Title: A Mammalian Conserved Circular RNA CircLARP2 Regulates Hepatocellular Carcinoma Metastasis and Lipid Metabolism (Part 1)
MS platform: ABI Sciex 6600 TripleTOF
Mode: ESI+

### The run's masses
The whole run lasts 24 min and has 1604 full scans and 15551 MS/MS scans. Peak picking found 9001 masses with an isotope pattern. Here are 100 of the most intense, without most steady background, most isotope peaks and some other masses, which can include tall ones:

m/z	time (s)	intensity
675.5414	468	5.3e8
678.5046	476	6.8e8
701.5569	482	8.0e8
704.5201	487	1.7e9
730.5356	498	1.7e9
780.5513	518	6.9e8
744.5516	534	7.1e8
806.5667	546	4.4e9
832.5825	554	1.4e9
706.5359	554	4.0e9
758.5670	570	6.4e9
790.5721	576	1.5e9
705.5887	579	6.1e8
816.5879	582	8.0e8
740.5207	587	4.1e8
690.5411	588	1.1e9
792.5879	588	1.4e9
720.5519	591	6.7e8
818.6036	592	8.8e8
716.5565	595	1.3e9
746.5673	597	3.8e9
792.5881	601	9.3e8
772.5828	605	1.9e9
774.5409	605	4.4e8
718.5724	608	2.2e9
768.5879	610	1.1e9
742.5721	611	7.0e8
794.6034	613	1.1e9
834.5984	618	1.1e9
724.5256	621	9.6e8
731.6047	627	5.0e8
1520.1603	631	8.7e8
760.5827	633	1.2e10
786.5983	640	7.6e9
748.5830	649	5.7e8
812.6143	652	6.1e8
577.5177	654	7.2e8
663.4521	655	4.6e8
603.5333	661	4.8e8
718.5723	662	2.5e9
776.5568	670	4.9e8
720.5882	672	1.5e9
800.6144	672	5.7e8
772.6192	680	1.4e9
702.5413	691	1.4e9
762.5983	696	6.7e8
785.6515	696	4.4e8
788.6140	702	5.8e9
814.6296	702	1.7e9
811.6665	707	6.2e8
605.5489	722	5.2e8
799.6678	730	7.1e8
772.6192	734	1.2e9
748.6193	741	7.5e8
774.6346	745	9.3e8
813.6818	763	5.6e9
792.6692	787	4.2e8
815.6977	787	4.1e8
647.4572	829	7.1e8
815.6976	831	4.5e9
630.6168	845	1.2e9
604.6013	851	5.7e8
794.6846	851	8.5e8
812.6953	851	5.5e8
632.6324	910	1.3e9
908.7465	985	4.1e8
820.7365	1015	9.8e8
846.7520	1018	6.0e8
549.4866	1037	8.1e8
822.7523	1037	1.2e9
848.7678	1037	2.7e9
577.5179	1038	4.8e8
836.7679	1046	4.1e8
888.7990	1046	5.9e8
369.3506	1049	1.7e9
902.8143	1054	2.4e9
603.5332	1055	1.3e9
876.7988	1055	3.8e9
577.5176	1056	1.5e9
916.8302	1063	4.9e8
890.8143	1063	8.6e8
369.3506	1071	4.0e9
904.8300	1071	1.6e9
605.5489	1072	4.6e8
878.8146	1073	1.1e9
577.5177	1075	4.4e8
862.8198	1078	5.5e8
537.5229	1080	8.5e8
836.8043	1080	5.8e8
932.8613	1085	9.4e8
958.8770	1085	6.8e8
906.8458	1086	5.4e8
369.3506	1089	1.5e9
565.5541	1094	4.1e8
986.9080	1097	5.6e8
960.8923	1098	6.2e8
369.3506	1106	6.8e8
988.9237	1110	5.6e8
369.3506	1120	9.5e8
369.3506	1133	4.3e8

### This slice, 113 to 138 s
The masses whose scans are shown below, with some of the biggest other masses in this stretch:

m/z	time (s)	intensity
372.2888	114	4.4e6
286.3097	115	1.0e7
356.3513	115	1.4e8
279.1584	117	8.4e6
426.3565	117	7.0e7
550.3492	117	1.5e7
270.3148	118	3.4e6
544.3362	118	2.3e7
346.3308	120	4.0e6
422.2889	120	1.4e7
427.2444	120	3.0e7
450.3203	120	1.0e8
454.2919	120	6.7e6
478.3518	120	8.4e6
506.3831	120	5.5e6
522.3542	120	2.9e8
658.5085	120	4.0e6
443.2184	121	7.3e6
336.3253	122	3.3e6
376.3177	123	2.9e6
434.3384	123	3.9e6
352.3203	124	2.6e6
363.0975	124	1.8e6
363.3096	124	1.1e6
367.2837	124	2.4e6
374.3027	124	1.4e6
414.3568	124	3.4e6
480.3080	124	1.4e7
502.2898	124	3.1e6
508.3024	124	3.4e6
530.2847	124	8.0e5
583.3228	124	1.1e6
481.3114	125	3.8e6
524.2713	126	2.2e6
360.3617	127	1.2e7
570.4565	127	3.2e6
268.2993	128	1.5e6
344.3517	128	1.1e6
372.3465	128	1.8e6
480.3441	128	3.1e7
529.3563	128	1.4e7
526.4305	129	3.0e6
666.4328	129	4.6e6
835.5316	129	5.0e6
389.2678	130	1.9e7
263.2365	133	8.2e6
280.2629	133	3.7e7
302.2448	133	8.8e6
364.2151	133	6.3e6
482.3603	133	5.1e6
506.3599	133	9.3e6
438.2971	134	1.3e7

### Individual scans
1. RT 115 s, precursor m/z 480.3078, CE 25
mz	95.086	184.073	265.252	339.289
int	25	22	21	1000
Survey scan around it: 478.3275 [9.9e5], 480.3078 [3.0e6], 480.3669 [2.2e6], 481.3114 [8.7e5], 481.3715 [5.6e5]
Level 3: LPE 18:1 | C23H46NO7P | [M+H]+. The chain is known only by its carbons and double bonds.
Assigned peaks:
  339.289 = C21H39O3+

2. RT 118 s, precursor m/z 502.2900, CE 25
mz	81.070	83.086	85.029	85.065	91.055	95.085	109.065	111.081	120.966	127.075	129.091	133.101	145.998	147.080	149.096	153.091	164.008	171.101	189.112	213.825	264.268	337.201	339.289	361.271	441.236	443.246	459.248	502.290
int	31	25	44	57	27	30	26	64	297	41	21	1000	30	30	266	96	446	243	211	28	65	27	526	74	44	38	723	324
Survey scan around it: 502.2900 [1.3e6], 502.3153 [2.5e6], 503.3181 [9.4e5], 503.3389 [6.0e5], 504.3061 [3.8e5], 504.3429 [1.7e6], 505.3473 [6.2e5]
Elutes with scan 1, and together they fit one molecule, C23H46NO7P, as [M+H]+ there and [M+Na]+ here. So this ion is probably C23H46NNaO7P+.
Assigned peaks:
  85.029 = C4H5O2+
  85.065 = C5H9O+
  111.081 = C7H11O+
  127.075 = C7H11O2+
  133.101 = C10H13+
  149.096 = C10H13O+
  153.091 = C9H13O2+
  164.008 = C2H8NNaO4P+
  171.101 = C9H15O3+
  189.112 = C9H17O4+
  339.289 = C21H39O3+
  361.271 = C21H38NaO3+
  459.248 = C21H41NaO7P+ (loss of C2H5N)
  502.290 = C23H46NNaO7P+ (precursor)

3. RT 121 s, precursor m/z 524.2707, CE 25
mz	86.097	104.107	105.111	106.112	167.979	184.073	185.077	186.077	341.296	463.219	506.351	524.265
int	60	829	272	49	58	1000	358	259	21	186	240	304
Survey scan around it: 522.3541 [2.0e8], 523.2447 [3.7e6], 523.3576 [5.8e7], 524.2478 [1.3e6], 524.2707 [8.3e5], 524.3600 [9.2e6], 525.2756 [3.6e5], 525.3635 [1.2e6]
Appears at about the same time as scan 1, and together they fit one molecule, C23H46NO7P, as [M+H]+ there and [M+2Na-H]+ here. Without that clue: Low-mass fragments fit 104.107 C5H14NO+, 86.097 C5H12N+. Possible markers: 104.107 (choline). The spectrum may be mixed.

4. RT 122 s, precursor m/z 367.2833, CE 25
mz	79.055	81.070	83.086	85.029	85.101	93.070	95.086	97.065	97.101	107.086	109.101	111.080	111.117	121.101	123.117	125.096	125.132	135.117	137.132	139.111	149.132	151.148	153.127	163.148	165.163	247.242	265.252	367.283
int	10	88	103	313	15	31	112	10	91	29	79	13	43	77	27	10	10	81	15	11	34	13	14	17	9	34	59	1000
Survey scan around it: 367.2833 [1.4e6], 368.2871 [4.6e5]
Ion formula C22H39O4+; adduct and structure open. (p = 0.99).
Assigned peaks:
  81.070 = C6H9+
  83.086 = C6H11+
  85.029 = C4H5O2+
  85.101 = C6H13+
  93.070 = C7H9+
  95.086 = C7H11+
  97.101 = C7H13+
  107.086 = C8H11+
  109.101 = C8H13+
  111.080 = C7H11O+
  111.117 = C8H15+
  121.101 = C9H13+
  123.117 = C9H15+
  135.117 = C10H15+
  137.132 = C10H17+
  149.132 = C11H17+
  151.148 = C11H19+
  153.127 = C10H17O+
  163.148 = C12H19+
  247.242 = C18H31+
  265.252 = C18H33O+
  367.283 = C22H39O4+ (precursor)

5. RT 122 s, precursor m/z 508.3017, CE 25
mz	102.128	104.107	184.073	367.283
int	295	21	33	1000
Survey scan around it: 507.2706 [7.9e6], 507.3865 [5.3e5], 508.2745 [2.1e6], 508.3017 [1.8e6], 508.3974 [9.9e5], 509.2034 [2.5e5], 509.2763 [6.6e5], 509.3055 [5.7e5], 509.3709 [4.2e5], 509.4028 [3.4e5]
Likely formula C24H46NO8P ([M+H]+, ion C24H47NO8P+). (p = 0.95).
Ranked candidates for C24H46NO8P [M+H]+:
  CCCCCCCCC=CCCCCCCCC(=O)OCC(COP(=O)(O)OCCN)OC=O (in silico) (0.07)
  CCCCCCCCC=CCCCCCCCC(=O)OC(COC=O)COP(=O)(O)OCCN (in silico) (0.04)
  none of these (0.89)
Assigned peaks:
  102.128 = C6H16N+
  367.283 = C22H39O4+

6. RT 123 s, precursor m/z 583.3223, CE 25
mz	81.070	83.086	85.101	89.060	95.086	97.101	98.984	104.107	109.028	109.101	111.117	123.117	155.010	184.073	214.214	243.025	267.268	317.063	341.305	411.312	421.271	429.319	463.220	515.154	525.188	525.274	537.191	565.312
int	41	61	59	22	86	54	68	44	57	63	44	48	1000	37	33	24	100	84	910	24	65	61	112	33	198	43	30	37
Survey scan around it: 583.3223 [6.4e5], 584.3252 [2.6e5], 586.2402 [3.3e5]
Probably LPI 18:0, C27H53O12P, as [M+H-H2O]+. (p = 0.78).
Assigned peaks:
  81.070 = C6H9+
  83.086 = C6H11+
  85.101 = C6H13+
  95.086 = C7H11+
  97.101 = C7H13+
  98.984 = H4O4P+
  109.028 = C6H5O2+
  109.101 = C8H13+
  111.117 = C8H15+
  123.117 = C9H15+
  155.010 = C3H8O5P+
  267.268 = C18H35O+
  317.063 = C9H18O10P+
  341.305 = C21H41O3+
  421.271 = C21H42O6P+

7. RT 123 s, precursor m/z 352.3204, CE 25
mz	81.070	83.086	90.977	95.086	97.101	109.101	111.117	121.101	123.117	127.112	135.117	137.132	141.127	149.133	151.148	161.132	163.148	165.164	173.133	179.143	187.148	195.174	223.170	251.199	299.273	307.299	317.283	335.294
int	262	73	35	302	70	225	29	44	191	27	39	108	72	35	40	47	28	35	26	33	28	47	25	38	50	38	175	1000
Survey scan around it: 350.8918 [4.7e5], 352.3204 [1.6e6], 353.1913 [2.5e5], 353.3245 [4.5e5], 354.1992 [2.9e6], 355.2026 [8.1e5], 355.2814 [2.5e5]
Ion formula C22H42NO2+; adduct and structure open. (p = 0.99).
Assigned peaks:
  81.070 = C6H9+
  83.086 = C6H11+
  95.086 = C7H11+
  97.101 = C7H13+
  109.101 = C8H13+
  121.101 = C9H13+
  123.117 = C9H15+
  137.132 = C10H17+
  141.127 = C9H17O+
  161.132 = C12H17+
  195.174 = C13H23O+
  299.273 = C22H35+ (loss of 2 H2O + NH3)
  317.283 = C22H37O+ (loss of H2O + NH3)
  335.294 = C22H39O2+ (loss of NH3)

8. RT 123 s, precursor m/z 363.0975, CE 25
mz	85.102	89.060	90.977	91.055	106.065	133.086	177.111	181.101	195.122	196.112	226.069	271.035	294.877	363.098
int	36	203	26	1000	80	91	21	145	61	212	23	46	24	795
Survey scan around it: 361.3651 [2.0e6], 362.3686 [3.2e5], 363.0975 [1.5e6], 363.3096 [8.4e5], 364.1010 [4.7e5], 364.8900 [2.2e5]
Likely formula C21H18N2S2 ([M+H]+, ion C21H19N2S2+). (p = 0.86). Likely class: Benzothiazoles.
Ranked candidates for C21H18N2S2 [M+H]+:
  c1ccc(CN(Cc2ccccc2)Sc2nc3ccccc3s2)cc1 (0.24)
  none of these (0.76)
Assigned peaks:
  91.055 = C7H7+
  106.065 = C7H8N+
  181.101 = C14H13+
  196.112 = C14H14N+
  363.098 = C21H19N2S2+ (precursor)

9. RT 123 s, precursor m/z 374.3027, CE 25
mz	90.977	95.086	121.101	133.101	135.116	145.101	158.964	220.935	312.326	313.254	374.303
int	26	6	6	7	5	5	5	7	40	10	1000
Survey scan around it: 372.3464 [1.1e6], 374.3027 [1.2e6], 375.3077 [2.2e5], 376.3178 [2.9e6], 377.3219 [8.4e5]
Ion formula C22H41NNaO2+; adduct and structure open. This ion alone may not settle the call.

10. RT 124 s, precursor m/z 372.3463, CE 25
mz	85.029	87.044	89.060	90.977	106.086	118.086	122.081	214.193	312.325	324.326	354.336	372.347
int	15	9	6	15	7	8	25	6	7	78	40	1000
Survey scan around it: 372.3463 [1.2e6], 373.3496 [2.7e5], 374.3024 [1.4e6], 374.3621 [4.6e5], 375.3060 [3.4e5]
[M+H]+ of C22H45NO3; a weak lead is N,N-bis(2-hydroxyethyl)octadec-9-en-1-amine oxide, CCCCCCCCC=CCCCCCCCC[N+]([O-])(CCO)CCO or something close to it. (p = 0.52).
Assigned peaks:
  85.029 = C4H5O2+
  87.044 = C4H7O2+
  106.086 = C4H12NO2+
  118.086 = C5H12NO2+
  122.081 = C4H12NO3+
  312.325 = C20H42NO+ (loss of C2H4O2)
  324.326 = C21H42NO+ (loss of CH4O2)
  372.347 = C22H46NO3+ (precursor)

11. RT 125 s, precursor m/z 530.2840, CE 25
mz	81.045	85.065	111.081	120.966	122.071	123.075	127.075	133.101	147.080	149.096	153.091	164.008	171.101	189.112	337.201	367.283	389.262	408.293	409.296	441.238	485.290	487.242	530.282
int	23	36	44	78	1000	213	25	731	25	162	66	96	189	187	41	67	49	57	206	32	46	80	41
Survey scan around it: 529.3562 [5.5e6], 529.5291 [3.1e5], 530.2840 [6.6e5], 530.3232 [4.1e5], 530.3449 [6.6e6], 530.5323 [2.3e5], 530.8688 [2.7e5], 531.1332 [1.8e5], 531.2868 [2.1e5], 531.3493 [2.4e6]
Appears at about the same time as scan 5, and the two masses fit one molecule, C24H46NO8P, as [M+H]+ there and [M+Na]+ here. [M+Na]+ of PE 19:1, C24H46NO8P. This ion alone may not settle the call. (p = 0.91).
Assigned peaks:
  111.081 = C7H11O+
  133.101 = C10H13+
  149.096 = C10H13O+
  153.091 = C9H13O2+
  164.008 = C2H8NNaO4P+
  171.101 = C9H15O3+
  189.112 = C9H17O4+
  337.201 = C19H29O5+
  367.283 = C20H40NaO4+
  487.242 = C22H41NaO8P+ (loss of C2H5N)
  530.282 = C24H46NNaO8P+ (precursor)

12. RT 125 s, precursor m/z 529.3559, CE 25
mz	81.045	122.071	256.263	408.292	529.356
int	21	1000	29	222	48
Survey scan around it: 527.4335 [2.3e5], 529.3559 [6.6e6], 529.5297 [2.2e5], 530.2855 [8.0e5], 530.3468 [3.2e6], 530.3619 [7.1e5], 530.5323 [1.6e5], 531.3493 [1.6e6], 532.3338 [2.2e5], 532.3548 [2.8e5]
Likely formula C30H49N4O2S ([M]+, ion C30H49N4O2S+). (p = 0.88).
Ranked candidates for C30H49N4O2S [M]+:
  CCCCCCCCC=CCCCCCCCC(=O)OCCc1sc[n+](Cc2cnc(C)nc2N)c1C (in silico) (0.14)
  none of these (0.86)
Assigned peaks:
  122.071 = C6H8N3+
  529.356 = C30H49N4O2S+ (precursor)

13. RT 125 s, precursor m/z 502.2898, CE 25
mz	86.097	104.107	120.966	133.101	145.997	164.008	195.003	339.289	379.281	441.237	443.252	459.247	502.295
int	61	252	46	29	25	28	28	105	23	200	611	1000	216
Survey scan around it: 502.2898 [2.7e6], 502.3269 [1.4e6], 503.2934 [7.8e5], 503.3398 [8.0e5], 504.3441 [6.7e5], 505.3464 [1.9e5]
Elutes with scan 1, and the two masses fit one molecule, C23H46NO7P, as [M+H]+ there and [M+Na]+ here. Probably LPE 18:1, C23H46NO7P, as [M+Na]+. (p = 0.86).
Assigned peaks:
  86.097 = C5H12N+
  104.107 = C5H14NO+
  339.289 = C21H39O3+
  441.237 = C21H39NaO6P+ (loss of C2H7NO)
  443.252 = C21H41NaO6P+ (loss of C2H5NO)
  459.247 = C21H41NaO7P+ (loss of C2H5N)
  502.295 = C23H46NNaO7P+ (precursor)

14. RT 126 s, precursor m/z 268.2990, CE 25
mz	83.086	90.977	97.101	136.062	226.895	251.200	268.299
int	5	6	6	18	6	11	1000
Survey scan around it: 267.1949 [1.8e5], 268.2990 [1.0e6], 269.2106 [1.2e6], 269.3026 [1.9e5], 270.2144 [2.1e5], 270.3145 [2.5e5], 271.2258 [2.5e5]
Ion formula C18H38N+; adduct and structure open. A better scan would help confirm this.

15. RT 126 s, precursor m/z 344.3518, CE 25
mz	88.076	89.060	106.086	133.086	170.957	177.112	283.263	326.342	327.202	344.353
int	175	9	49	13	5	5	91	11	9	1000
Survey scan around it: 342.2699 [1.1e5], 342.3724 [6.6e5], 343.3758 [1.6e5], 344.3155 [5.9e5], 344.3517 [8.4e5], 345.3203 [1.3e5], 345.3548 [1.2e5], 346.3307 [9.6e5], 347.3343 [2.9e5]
Ion formula C21H46NO2+; adduct and structure open. (p = 0.99).
Assigned peaks:
  326.342 = C21H44NO+ (loss of H2O)
  344.353 = C21H46NO2+ (precursor)

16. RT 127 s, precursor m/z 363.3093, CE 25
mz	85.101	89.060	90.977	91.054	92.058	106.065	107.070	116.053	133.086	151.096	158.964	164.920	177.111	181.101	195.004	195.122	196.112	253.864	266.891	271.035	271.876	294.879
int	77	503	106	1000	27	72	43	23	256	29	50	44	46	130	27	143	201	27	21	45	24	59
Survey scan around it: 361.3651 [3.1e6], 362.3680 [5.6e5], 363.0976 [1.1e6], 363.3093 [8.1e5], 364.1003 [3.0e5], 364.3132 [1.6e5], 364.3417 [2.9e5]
Likely formula C20H42O5 ([M+H]+, ion C20H43O5+). (p = 0.79) Likely class: Organooxygen compounds. The spectrum may be mixed.
Ranked candidates for C20H42O5 [M+H]+:
  3,6,9,12-Tetraoxatetracosan-1-ol, CCCCCCCCCCCCOCCOCCOCCOCCO (0.23)
  none of these (0.77)
Assigned peaks:
  85.101 = C6H13+
  91.054 = C7H7+
  107.070 = C4H11O3+
  195.122 = C8H19O5+

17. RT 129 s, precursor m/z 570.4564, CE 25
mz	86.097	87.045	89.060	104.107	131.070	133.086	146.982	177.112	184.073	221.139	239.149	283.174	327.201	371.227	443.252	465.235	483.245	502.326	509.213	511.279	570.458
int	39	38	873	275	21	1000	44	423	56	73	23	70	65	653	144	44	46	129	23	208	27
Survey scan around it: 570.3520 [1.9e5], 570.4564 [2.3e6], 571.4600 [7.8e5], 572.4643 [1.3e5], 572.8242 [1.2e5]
Ion formula C29H64NO9+; adduct and structure open. (p = 0.96).
Assigned peaks:
  89.060 = C4H9O2+
  133.086 = C6H13O3+
  177.112 = C8H17O4+
  221.139 = C10H21O5+
  327.201 = C14H31O8+
  371.227 = C16H35O9+
  570.458 = C29H64NO9+ (precursor)

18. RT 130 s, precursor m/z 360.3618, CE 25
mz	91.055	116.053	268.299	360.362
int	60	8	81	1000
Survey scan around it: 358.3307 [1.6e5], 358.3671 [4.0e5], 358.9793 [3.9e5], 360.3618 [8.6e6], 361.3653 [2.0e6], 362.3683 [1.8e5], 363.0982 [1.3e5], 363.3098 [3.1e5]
[M]+ of C25H46N: Cetalkonium, CCCCCCCCCCCCCCCC[N+](C)(C)Cc1ccccc1, or an isomer much like it. (p = 0.93). Likely class: Benzene and substituted derivatives.
Assigned peaks:
  91.055 = C7H7+
  268.299 = C18H38N+ (loss of C7H8)
  360.362 = C25H46N+ (precursor)

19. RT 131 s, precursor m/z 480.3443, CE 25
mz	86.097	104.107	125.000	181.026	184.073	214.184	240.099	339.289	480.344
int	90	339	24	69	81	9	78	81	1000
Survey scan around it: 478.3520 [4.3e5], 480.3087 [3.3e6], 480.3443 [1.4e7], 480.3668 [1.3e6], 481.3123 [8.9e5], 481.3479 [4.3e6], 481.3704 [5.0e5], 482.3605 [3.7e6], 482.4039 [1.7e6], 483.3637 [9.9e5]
Likely formula C24H50NO6P ([M+H]+, ion C24H51NO6P+). (p = 0.95). Likely class: Glycerophospholipids.
Assigned peaks:
  86.097 = C5H12N+
  104.107 = C5H14NO+
  125.000 = C2H6O4P+
  181.026 = C5H10O5P+
  184.073 = C5H15NO4P+
  240.099 = C8H19NO5P+
  339.289 = C21H39O3+
  480.344 = C24H51NO6P+ (precursor)

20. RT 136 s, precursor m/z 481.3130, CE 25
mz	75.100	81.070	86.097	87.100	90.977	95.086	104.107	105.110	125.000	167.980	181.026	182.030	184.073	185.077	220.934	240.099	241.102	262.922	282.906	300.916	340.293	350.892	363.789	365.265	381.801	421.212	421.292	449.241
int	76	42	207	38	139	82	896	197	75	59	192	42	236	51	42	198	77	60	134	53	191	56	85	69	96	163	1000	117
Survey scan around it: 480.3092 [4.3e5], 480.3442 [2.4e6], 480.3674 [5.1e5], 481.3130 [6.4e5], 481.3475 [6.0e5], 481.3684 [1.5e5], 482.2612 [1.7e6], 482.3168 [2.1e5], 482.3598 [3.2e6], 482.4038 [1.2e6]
Precursor loses C2H4O2 to 421.292. Low-mass fragments fit 104.107 C5H14NO+, 95.086 C7H11+, 86.097 C5H12N+. Possible markers: 104.107 (choline). The spectrum may be mixed.

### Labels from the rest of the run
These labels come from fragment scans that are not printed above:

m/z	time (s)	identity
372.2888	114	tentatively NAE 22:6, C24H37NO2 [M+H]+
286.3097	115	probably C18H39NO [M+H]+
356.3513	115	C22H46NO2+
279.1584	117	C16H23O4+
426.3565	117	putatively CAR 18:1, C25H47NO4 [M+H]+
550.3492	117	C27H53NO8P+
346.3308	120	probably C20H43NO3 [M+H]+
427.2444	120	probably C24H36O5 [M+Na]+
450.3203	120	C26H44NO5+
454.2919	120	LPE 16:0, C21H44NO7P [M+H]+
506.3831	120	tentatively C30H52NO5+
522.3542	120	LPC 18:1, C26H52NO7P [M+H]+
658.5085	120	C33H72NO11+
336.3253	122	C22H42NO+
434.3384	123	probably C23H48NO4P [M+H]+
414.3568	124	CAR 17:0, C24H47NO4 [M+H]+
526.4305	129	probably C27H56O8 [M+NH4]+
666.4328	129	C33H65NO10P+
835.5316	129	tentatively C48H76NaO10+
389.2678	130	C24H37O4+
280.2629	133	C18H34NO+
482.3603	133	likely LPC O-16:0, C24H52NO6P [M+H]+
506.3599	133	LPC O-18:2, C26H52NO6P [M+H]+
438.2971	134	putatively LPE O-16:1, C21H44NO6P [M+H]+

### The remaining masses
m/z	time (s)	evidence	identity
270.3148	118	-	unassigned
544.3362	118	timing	probably [M+Na]+ of the molecule that gives 522.3542 (LPC 18:1)
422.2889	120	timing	probably [M+NH4]+ of the molecule that gives 427.2444 (C24H36O5)
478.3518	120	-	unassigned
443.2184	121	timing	probably [M+K]+ of the molecule that gives 427.2444 (C24H36O5)
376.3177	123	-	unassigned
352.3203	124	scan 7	C22H42NO2+
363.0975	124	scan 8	probably C21H18N2S2 [M+H]+
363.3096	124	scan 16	probably C20H42O5 [M+H]+ (the spectrum may be mixed)
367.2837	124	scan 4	C22H39O4+
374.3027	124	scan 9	probably C22H41NNaO2+
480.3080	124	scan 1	LPE 18:1, C23H46NO7P [M+H]+
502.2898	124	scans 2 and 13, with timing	probably [M+Na]+ of the molecule that gives 480.3080 (LPE 18:1)
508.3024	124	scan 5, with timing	probably [M+H]+ of the molecule that gives 530.2847 (likely PE 19:1)
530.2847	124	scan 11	likely PE 19:1, C24H46NO8P [M+Na]+
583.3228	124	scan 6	likely LPI 18:0, C27H53O12P [M+H-H2O]+
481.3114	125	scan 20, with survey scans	probably an isotope peak of 480.3080
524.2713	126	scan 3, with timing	probably [M+2Na-H]+ of the molecule that gives 480.3080 (LPE 18:1)
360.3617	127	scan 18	Cetalkonium or an isomer, C25H46N [M]+, usually a lab contaminant
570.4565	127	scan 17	C29H64NO9+
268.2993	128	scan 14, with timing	C18H38N+, probably an in-source fragment of the molecule that gives 360.3617 (Cetalkonium or an isomer), usually a lab contaminant
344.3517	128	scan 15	C21H46NO2+
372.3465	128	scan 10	tentatively N,N-bis(2-hydroxyethyl)octadec-9-en-1-amine oxide or an isomer, C22H45NO3 [M+H]+, usually a lab contaminant
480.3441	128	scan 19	probably C24H50NO6P [M+H]+
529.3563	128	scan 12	probably C30H49N4O2S [M]+
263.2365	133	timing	probably [M+H-NH3]+ of the molecule that gives 280.2629 (C18H33NO)
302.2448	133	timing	probably [M+Na]+ of the molecule that gives 280.2629 (C18H33NO)
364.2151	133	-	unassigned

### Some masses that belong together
- At 120 s, 2 masses probably come from one molecule, LPC 18:1 (C26H52NO7P): 522.3542 [M+H]+ and 544.3362 [M+Na]+.
- At 120 s, 3 masses probably come from one molecule, C24H36O5: 427.2444 [M+Na]+, 422.2889 [M+NH4]+ and 443.2184 [M+K]+.
- At 124 s, 3 masses probably come from one molecule, LPE 18:1 (C23H46NO7P): 480.3080 [M+H]+, 502.2898 [M+Na]+ and 524.2713 [M+2Na-H]+.
- At 124 s, 2 masses probably come from one molecule, likely PE 19:1 (C24H46NO8P): 530.2847 [M+Na]+ and 508.3024 [M+H]+.
- At 127 s, 2 masses probably come from one molecule, Cetalkonium or an isomer (C25H46N), usually a lab contaminant: 360.3617 [M]+ and 268.2993 fragment.
- At 133 s, 3 masses probably come from one molecule, C18H33NO: 280.2629 [M+H]+, 302.2448 [M+Na]+ and 263.2365 [M+H-NH3]+.